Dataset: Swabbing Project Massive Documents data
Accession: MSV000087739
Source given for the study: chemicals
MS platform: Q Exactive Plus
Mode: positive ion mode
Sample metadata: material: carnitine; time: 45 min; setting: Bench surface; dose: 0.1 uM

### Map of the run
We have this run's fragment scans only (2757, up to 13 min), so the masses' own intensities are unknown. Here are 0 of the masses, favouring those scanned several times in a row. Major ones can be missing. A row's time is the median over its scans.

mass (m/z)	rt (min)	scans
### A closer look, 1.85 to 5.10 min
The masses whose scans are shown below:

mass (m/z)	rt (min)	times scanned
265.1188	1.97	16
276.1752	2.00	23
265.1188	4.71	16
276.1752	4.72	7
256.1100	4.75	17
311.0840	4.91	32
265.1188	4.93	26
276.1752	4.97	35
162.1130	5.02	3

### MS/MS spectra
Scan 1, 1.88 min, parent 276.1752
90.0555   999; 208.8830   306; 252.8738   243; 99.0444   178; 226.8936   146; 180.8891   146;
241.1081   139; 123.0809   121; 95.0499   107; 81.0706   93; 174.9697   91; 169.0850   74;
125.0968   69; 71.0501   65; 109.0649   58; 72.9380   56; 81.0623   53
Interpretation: Low-mass fragments fit 125.0968 C8H13O+, 90.0555 C3H8NO2+, 81.0706 C6H9+, 71.0501 C4H7O+.

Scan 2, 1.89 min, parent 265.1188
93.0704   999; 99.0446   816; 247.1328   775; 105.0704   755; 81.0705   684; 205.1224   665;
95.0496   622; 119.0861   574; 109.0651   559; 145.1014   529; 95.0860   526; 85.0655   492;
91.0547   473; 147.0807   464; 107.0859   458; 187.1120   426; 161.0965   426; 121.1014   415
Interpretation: [M+H]+ of C13H16N2O4, probably Phenylacetylglutamine, NC(=O)CCC(NC(=O)Cc1ccccc1)C(=O)O. Likely class: Carboxylic acids and derivatives. A better scan would help confirm this.
Chance of each structure for C13H16N2O4 [M+H]+:
Phenylacetylglutamine, NC(=O)CCC(NC(=O)Cc1ccccc1)C(=O)O (0.74)
none of these (0.26)
Peak assignments:
161.0965: C11H13O+ (loss of C2H4N2O3)
147.0807: C10H11O+ (loss of C3H6N2O3)
145.1014: C11H13+ (loss of C2H4N2O4)
121.1014: C9H13+ (loss of C4H4N2O4)
119.0861: C9H11+ (loss of C4H6N2O4)
109.0651: C7H9O+ (loss of C6H8N2O3)
107.0859: C8H11+ (loss of C5H6N2O4)
105.0704: C8H9+ (loss of C5H8N2O4)
99.0446: C5H7O2+ (loss of C8H10N2O2)
95.0860: C7H11+ (loss of C6H6N2O4)
95.0496: C6H7O+ (loss of C7H10N2O3)
93.0704: C7H9+ (*Cc1ccccc1)
91.0547: C7H7+ benzyl/tropylium
85.0655: C5H9O+ (loss of C8H8N2O3)
81.0705: C6H9+ (loss of C7H8N2O4)

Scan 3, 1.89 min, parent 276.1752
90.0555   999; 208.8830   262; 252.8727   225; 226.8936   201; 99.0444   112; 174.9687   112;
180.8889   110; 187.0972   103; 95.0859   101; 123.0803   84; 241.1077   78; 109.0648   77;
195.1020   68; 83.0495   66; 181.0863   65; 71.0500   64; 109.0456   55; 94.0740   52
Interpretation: Low-mass fragments fit 95.0859 C7H11+, 90.0555 C3H8NO2+, 71.0500 C4H7O+.

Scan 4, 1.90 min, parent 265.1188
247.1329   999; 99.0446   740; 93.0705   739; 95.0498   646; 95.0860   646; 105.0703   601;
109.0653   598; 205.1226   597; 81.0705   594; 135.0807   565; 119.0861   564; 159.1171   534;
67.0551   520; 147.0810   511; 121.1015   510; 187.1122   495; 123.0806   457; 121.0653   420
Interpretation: Ion formula C13H17N2O4+; adduct and structure open. A better scan would help confirm this.
Peak assignments:
159.1171: C12H15+ (loss of CH2N2O4)
147.0810: C10H11O+ (loss of C3H6N2O3)
123.0806: C8H11O+ (loss of C5H6N2O3)
121.1015: C9H13+ (loss of C4H4N2O4)
121.0653: C8H9O+ (loss of C5H8N2O3)
119.0861: C9H11+ (loss of C4H6N2O4)
109.0653: C7H9O+ (loss of C6H8N2O3)
105.0703: C8H9+ (loss of C5H8N2O4)
99.0446: C5H7O2+ (loss of C8H10N2O2)
95.0860: C7H11+ (loss of C6H6N2O4)
95.0498: C6H7O+ (loss of C7H10N2O3)
93.0705: C7H9+ (loss of C6H8N2O4)
81.0705: C6H9+ (loss of C7H8N2O4)
67.0551: C5H7+ (loss of C8H10N2O4)

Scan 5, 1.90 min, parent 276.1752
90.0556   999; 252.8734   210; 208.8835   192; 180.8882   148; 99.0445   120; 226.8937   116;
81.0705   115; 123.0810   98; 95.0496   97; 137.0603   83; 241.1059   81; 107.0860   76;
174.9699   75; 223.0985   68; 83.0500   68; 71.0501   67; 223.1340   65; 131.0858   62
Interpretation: Low-mass fragments fit 131.0858 C10H11+, 90.0556 C3H8NO2+, 83.0500 C5H7O+, 81.0705 C6H9+, 71.0501 C4H7O+.

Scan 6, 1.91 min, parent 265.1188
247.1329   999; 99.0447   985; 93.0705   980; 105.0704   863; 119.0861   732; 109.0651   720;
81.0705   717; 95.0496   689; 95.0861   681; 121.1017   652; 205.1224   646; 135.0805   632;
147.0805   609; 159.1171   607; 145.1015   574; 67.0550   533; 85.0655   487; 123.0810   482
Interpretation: Ion formula C13H17N2O4+; adduct and structure open. A better scan would help confirm this.
Peak assignments:
159.1171: C12H15+ (loss of CH2N2O4)
147.0805: C10H11O+ (loss of C3H6N2O3)
145.1015: C11H13+ (loss of C2H4N2O4)
123.0810: C8H11O+ (loss of C5H6N2O3)
121.1017: C9H13+ (loss of C4H4N2O4)
119.0861: C9H11+ (loss of C4H6N2O4)
109.0651: C7H9O+ (loss of C6H8N2O3)
105.0704: C8H9+ (loss of C5H8N2O4)
99.0447: C5H7O2+ (loss of C8H10N2O2)
95.0861: C7H11+ (loss of C6H6N2O4)
95.0496: C6H7O+ (loss of C7H10N2O3)
93.0705: C7H9+ (loss of C6H8N2O4)
85.0655: C5H9O+ (loss of C8H8N2O3)
81.0705: C6H9+ (loss of C7H8N2O4)
67.0550: C5H7+ (loss of C8H10N2O4)

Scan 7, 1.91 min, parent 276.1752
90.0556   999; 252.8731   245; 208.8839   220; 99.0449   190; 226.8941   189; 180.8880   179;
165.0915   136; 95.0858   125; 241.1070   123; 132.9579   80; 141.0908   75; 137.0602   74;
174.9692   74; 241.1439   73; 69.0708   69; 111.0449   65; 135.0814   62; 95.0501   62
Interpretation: Low-mass fragments fit 99.0449 C5H7O2+, 95.0858 C7H11+, 90.0556 C3H8NO2+, 69.0708 C5H9+.

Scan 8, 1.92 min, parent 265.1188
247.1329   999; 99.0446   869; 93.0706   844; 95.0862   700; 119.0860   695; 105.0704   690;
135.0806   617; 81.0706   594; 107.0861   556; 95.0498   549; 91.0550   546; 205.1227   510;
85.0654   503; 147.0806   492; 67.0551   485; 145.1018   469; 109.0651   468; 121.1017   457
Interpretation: Ion formula C13H17N2O4+; adduct and structure open. A better scan would help confirm this.
Peak assignments:
147.0806: C10H11O+ (loss of C3H6N2O3)
145.1018: C11H13+ (loss of C2H4N2O4)
121.1017: C9H13+ (loss of C4H4N2O4)
119.0860: C9H11+ (loss of C4H6N2O4)
109.0651: C7H9O+ (loss of C6H8N2O3)
107.0861: C8H11+ (loss of C5H6N2O4)
105.0704: C8H9+ (loss of C5H8N2O4)
99.0446: C5H7O2+ (loss of C8H10N2O2)
95.0862: C7H11+ (loss of C6H6N2O4)
95.0498: C6H7O+ (loss of C7H10N2O3)
93.0706: C7H9+ (loss of C6H8N2O4)
91.0550: C7H7+ (loss of C6H10N2O4)
85.0654: C5H9O+ (loss of C8H8N2O3)
81.0706: C6H9+ (loss of C7H8N2O4)
67.0551: C5H7+ (loss of C8H10N2O4)

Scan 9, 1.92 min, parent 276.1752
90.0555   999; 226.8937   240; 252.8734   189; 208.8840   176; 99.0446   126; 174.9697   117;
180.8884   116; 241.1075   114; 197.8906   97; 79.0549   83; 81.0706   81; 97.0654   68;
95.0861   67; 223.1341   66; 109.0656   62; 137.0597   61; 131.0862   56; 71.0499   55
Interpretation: Low-mass fragments fit 131.0862 C10H11+, 97.0654 C6H9O+, 95.0861 C7H11+, 90.0555 C3H8NO2+, 81.0706 C6H9+, 79.0549 C6H7+, 71.0499 C4H7O+.

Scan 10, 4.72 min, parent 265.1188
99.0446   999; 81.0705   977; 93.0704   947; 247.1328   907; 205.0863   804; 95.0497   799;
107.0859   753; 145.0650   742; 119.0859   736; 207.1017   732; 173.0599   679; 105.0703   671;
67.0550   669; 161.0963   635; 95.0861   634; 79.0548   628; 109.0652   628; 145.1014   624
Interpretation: [M+H]+ of C13H16N2O4, probably Phenylacetylglutamine, NC(=O)CCC(NC(=O)Cc1ccccc1)C(=O)O. Likely class: Carboxylic acids and derivatives. A better scan would help confirm this.
Chance of each structure for C13H16N2O4 [M+H]+:
Phenylacetylglutamine, NC(=O)CCC(NC(=O)Cc1ccccc1)C(=O)O (0.73)
none of these (0.27)
Peak assignments:
207.1017: C12H15O3+ (loss of CH2N2O)
205.0863: C12H13O3+ (loss of CH4N2O)
173.0599: C11H9O2+ (loss of C2H8N2O2)
161.0963: C11H13O+ (loss of C2H4N2O3)
145.1014: C11H13+ (loss of C2H4N2O4)
145.0650: C10H9O+ (loss of C3H8N2O3)
119.0859: C9H11+ (loss of C4H6N2O4)
109.0652: C7H9O+ (loss of C6H8N2O3)
107.0859: C8H11+ (loss of C5H6N2O4)
105.0703: C8H9+ (loss of C5H8N2O4)
99.0446: C5H7O2+ (loss of C8H10N2O2)
95.0861: C7H11+ (loss of C6H6N2O4)
95.0497: C6H7O+ (loss of C7H10N2O3)
93.0704: C7H9+ (*Cc1ccccc1)
81.0705: C6H9+ (loss of C7H8N2O4)
79.0548: C6H7+ (*c1ccccc1)
67.0550: C5H7+ (loss of C8H10N2O4)

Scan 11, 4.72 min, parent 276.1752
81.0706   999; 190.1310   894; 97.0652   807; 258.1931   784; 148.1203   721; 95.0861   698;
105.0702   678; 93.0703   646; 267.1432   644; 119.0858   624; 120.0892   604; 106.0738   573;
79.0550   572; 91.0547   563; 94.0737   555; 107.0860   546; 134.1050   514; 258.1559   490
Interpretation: Tentative composition C20H22N+. A better scan would help confirm this.

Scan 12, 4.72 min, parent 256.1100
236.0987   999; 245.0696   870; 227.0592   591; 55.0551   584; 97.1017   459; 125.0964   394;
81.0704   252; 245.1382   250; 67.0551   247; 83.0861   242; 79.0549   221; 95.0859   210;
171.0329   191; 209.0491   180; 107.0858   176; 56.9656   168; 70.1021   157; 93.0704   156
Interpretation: Tentative composition C13H19ClNO2+. A better scan would help confirm this.

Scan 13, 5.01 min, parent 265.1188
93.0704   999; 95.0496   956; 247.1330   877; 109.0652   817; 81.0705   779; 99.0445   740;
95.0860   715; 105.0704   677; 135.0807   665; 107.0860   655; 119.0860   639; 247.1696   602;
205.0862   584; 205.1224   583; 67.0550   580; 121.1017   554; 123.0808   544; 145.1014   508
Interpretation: [M+H]+ of C13H16N2O4, probably Phenylacetylglutamine, NC(=O)CCC(NC(=O)Cc1ccccc1)C(=O)O. Likely class: Carboxylic acids and derivatives. A better scan would help confirm this.
Chance of each structure for C13H16N2O4 [M+H]+:
Phenylacetylglutamine, NC(=O)CCC(NC(=O)Cc1ccccc1)C(=O)O (0.75)
none of these (0.25)
Peak assignments:
205.0862: C12H13O3+ (loss of CH4N2O)
145.1014: C11H13+ (loss of C2H4N2O4)
123.0808: C8H11O+ (loss of C5H6N2O3)
121.1017: C9H13+ (loss of C4H4N2O4)
119.0860: C9H11+ (loss of C4H6N2O4)
109.0652: C7H9O+ (loss of C6H8N2O3)
107.0860: C8H11+ (loss of C5H6N2O4)
105.0704: C8H9+ (loss of C5H8N2O4)
99.0445: C5H7O2+ (loss of C8H10N2O2)
95.0860: C7H11+ (loss of C6H6N2O4)
95.0496: C6H7O+ (loss of C7H10N2O3)
93.0704: C7H9+ (*Cc1ccccc1)
81.0705: C6H9+ (loss of C7H8N2O4)
67.0550: C5H7+ (loss of C8H10N2O4)

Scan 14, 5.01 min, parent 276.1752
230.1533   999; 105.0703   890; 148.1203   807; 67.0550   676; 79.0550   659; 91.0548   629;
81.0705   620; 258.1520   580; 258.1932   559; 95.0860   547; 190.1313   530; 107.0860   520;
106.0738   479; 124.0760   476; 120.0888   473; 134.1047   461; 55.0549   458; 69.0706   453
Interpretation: Tentative composition C20H22N+. A better scan would help confirm this.

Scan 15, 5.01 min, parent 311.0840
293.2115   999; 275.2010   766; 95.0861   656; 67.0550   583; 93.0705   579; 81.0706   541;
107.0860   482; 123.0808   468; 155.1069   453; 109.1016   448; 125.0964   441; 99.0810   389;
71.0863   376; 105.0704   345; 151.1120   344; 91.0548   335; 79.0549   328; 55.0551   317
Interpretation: Tentative composition C12H15N4O4S+. A better scan would help confirm this.
Chance of each structure for C12H14N4O4S [M+H]+:
Sulfadimethoxine, COc1cc(NS(=O)(=O)c2ccc(N)cc2)nc(OC)n1 (0.24)
Sulfadoxine, COc1ncnc(NS(=O)(=O)c2ccc(N)cc2)c1OC (0.05)
none of these (0.71)
Peak assignments:
155.1069: C9H15O2+ (loss of C3N4O2S)
151.1120: C10H15O+ (loss of C2N4O3S)
125.0964: C8H13O+ (loss of C4H2N4O3S)
123.0808: C8H11O+ (loss of C4H4N4O3S)
109.1016: C8H13+
107.0860: C8H11+
105.0704: C8H9+
99.0810: C6H11O+
95.0861: C7H11+
93.0705: C7H9+
91.0548: C7H7+
81.0706: C6H9+
79.0549: C6H7+
71.0863: C5H11+
67.0550: C5H7+
55.0551: C4H7+

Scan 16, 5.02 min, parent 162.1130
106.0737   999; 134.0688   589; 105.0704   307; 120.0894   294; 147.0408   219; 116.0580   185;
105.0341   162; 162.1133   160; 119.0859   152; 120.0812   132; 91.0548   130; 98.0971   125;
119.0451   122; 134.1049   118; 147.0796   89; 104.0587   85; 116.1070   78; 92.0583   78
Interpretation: Ion formula C7H16NO3+; adduct and structure open. A better scan would help confirm this. Some main peaks are unassigned, so the spectrum may be mixed.

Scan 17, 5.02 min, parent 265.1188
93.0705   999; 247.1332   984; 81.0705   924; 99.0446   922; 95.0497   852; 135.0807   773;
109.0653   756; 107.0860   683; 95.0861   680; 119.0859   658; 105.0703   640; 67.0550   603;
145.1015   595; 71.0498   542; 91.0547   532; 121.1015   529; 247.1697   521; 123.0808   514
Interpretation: [M+H]+ of C13H16N2O4, probably Phenylacetylglutamine, NC(=O)CCC(NC(=O)Cc1ccccc1)C(=O)O. A better scan would help confirm this.
Chance of each structure for C13H16N2O4 [M+H]+:
Phenylacetylglutamine, NC(=O)CCC(NC(=O)Cc1ccccc1)C(=O)O (0.75)
none of these (0.25)
Peak assignments:
145.1015: C11H13+ (loss of C2H4N2O4)
123.0808: C8H11O+ (loss of C5H6N2O3)
121.1015: C9H13+ (loss of C4H4N2O4)
119.0859: C9H11+ (loss of C4H6N2O4)
109.0653: C7H9O+ (loss of C6H8N2O3)
107.0860: C8H11+ (loss of C5H6N2O4)
105.0703: C8H9+ (loss of C5H8N2O4)
99.0446: C5H7O2+ (loss of C8H10N2O2)
95.0861: C7H11+ (loss of C6H6N2O4)
95.0497: C6H7O+ (loss of C7H10N2O3)
93.0705: C7H9+ (*Cc1ccccc1)
91.0547: C7H7+ benzyl/tropylium
81.0705: C6H9+ (loss of C7H8N2O4)
71.0498: C4H7O+ (loss of C9H10N2O3)
67.0550: C5H7+ (loss of C8H10N2O4)

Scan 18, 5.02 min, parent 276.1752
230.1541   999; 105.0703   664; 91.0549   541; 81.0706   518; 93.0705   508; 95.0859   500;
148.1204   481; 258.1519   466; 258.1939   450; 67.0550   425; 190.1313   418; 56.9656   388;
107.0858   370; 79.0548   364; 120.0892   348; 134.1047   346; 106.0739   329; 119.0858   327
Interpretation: Tentative composition C20H22N+. A better scan would help confirm this.

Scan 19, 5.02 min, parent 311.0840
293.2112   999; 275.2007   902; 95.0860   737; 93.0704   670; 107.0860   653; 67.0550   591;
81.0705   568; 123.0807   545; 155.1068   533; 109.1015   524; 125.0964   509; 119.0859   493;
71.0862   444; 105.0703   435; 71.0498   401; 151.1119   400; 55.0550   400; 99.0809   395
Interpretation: Tentative composition C12H15N4O4S+. A better scan would help confirm this.
Peak assignments:
155.1068: C9H15O2+ (loss of C3N4O2S)
151.1119: C10H15O+ (loss of C2N4O3S)
125.0964: C8H13O+ (loss of C4H2N4O3S)
123.0807: C8H11O+ (loss of C4H4N4O3S)
119.0859: C9H11+ (loss of C3H4N4O4S)
109.1015: C8H13+
107.0860: C8H11+
105.0703: C8H9+
99.0809: C6H11O+
95.0860: C7H11+
93.0704: C7H9+
81.0705: C6H9+
71.0862: C5H11+
71.0498: C4H7O+
67.0550: C5H7+
55.0550: C4H7+

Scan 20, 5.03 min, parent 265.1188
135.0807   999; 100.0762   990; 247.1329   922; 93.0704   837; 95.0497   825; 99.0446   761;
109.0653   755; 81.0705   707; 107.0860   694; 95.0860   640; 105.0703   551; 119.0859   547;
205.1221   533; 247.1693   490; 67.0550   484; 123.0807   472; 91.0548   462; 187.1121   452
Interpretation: [M+H]+ of C13H16N2O4, probably Phenylacetylglutamine, NC(=O)CCC(NC(=O)Cc1ccccc1)C(=O)O. A better scan would help confirm this.
Chance of each structure for C13H16N2O4 [M+H]+:
Phenylacetylglutamine, NC(=O)CCC(NC(=O)Cc1ccccc1)C(=O)O (0.75)
none of these (0.25)
Peak assignments:
123.0807: C8H11O+ (loss of C5H6N2O3)
119.0859: C9H11+ (loss of C4H6N2O4)
109.0653: C7H9O+ (loss of C6H8N2O3)
107.0860: C8H11+ (loss of C5H6N2O4)
105.0703: C8H9+ (loss of C5H8N2O4)
100.0762: C5H10NO+ (loss of C8H7NO3)
99.0446: C5H7O2+ (loss of C8H10N2O2)
95.0860: C7H11+ (loss of C6H6N2O4)
95.0497: C6H7O+ (loss of C7H10N2O3)
93.0704: C7H9+ (*Cc1ccccc1)
91.0548: C7H7+ benzyl/tropylium
81.0705: C6H9+ (loss of C7H8N2O4)
67.0550: C5H7+ (loss of C8H10N2O4)

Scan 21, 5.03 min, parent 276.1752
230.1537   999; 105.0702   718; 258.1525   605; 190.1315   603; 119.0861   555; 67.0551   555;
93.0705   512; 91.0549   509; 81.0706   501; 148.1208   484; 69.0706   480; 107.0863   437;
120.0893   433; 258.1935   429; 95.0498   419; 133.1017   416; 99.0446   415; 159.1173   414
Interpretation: Tentative composition C20H22N+. A better scan would help confirm this.

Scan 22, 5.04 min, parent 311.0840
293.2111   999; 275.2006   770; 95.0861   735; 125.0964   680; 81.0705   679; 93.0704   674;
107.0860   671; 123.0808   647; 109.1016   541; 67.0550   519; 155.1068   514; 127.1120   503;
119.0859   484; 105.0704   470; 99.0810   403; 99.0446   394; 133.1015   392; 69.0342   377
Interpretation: Tentative composition C12H15N4O4S+. A better scan would help confirm this.
Peak assignments:
155.1068: C9H15O2+ (loss of C3N4O2S)
133.1015: C10H13+ (loss of C2H2N4O4S)
125.0964: C8H13O+ (loss of C4H2N4O3S)
123.0808: C8H11O+ (loss of C4H4N4O3S)
119.0859: C9H11+ (loss of C3H4N4O4S)
109.1016: C8H13+
107.0860: C8H11+
105.0704: C8H9+
99.0810: C6H11O+
99.0446: C5H7O2+
95.0861: C7H11+
93.0704: C7H9+
81.0705: C6H9+
69.0342: C4H5O+
67.0550: C5H7+

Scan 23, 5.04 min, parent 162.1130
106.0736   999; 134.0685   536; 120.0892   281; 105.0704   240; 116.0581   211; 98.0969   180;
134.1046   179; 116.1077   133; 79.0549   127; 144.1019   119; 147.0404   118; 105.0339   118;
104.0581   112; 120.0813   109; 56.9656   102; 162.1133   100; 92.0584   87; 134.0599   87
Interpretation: Ion formula C7H16NO3+; adduct and structure open. A better scan would help confirm this. Some main peaks are unassigned, so the spectrum may be mixed.

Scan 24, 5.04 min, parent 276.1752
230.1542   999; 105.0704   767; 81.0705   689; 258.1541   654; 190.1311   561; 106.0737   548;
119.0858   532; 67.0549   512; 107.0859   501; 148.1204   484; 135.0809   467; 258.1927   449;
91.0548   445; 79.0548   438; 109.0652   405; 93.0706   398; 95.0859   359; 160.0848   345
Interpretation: Tentative composition C20H22N+. A better scan would help confirm this.

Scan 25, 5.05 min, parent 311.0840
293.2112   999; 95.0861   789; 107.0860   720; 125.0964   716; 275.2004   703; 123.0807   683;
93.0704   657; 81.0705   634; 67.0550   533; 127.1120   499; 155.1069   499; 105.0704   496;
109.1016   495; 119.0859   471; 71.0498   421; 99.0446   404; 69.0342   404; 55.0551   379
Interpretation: Tentative composition C12H15N4O4S+. A better scan would help confirm this.
Peak assignments:
155.1069: C9H15O2+ (loss of C3N4O2S)
125.0964: C8H13O+ (loss of C4H2N4O3S)
123.0807: C8H11O+ (loss of C4H4N4O3S)
119.0859: C9H11+ (loss of C3H4N4O4S)
109.1016: C8H13+
107.0860: C8H11+
105.0704: C8H9+
99.0446: C5H7O2+
95.0861: C7H11+
93.0704: C7H9+
81.0705: C6H9+
71.0498: C4H7O+
69.0342: C4H5O+
67.0550: C5H7+
55.0551: C4H7+

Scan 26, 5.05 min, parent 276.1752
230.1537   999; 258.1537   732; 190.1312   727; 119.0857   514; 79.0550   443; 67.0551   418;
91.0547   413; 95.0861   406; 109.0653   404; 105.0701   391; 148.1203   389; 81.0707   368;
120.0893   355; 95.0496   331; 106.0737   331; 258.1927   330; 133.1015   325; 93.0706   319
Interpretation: Tentative composition C20H22N+. A better scan would help confirm this.

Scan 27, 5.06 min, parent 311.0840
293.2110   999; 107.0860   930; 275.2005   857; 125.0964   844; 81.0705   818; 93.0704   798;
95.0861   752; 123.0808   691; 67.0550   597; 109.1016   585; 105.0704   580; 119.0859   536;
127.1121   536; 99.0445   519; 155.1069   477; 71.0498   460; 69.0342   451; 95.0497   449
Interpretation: Tentative composition C12H15N4O4S+. A better scan would help confirm this.
Peak assignments:
155.1069: C9H15O2+ (loss of C3N4O2S)
125.0964: C8H13O+ (loss of C4H2N4O3S)
123.0808: C8H11O+ (loss of C4H4N4O3S)
119.0859: C9H11+ (loss of C3H4N4O4S)
109.1016: C8H13+
107.0860: C8H11+
105.0704: C8H9+
99.0445: C5H7O2+
95.0861: C7H11+
95.0497: C6H7O+
93.0704: C7H9+
81.0705: C6H9+
71.0498: C4H7O+
69.0342: C4H5O+
67.0550: C5H7+

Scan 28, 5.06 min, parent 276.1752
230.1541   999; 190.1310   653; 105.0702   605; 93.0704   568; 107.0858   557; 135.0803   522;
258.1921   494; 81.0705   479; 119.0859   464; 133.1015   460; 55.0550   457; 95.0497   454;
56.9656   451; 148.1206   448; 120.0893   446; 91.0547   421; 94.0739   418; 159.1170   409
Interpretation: Tentative composition C20H22N+. A better scan would help confirm this.

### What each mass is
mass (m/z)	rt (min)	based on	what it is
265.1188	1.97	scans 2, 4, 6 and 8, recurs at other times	likely Phenylacetylglutamine, C13H16N2O4 [M+H]+ (perhaps background, or a peak's tail)
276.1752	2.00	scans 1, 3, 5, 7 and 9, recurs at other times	unassigned (perhaps background, or a peak's tail)
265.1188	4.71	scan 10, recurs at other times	likely Phenylacetylglutamine, C13H16N2O4 [M+H]+ (perhaps background, or a peak's tail)
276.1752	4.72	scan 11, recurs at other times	tentatively C20H22N+ (perhaps background, or a peak's tail)
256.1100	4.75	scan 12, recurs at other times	tentatively C13H19ClNO2+ (perhaps background, or a peak's tail)
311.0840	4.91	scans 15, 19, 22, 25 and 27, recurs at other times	tentatively C12H15N4O4S+ (perhaps background, or a peak's tail)
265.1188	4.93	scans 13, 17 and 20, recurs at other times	likely Phenylacetylglutamine, C13H16N2O4 [M+H]+ (perhaps background, or a peak's tail)
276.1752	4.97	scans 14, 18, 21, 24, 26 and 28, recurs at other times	tentatively C20H22N+ (perhaps background, or a peak's tail)
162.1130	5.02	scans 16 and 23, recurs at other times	probably C7H16NO3+ (the spectrum may be mixed) (perhaps background, or a peak's tail)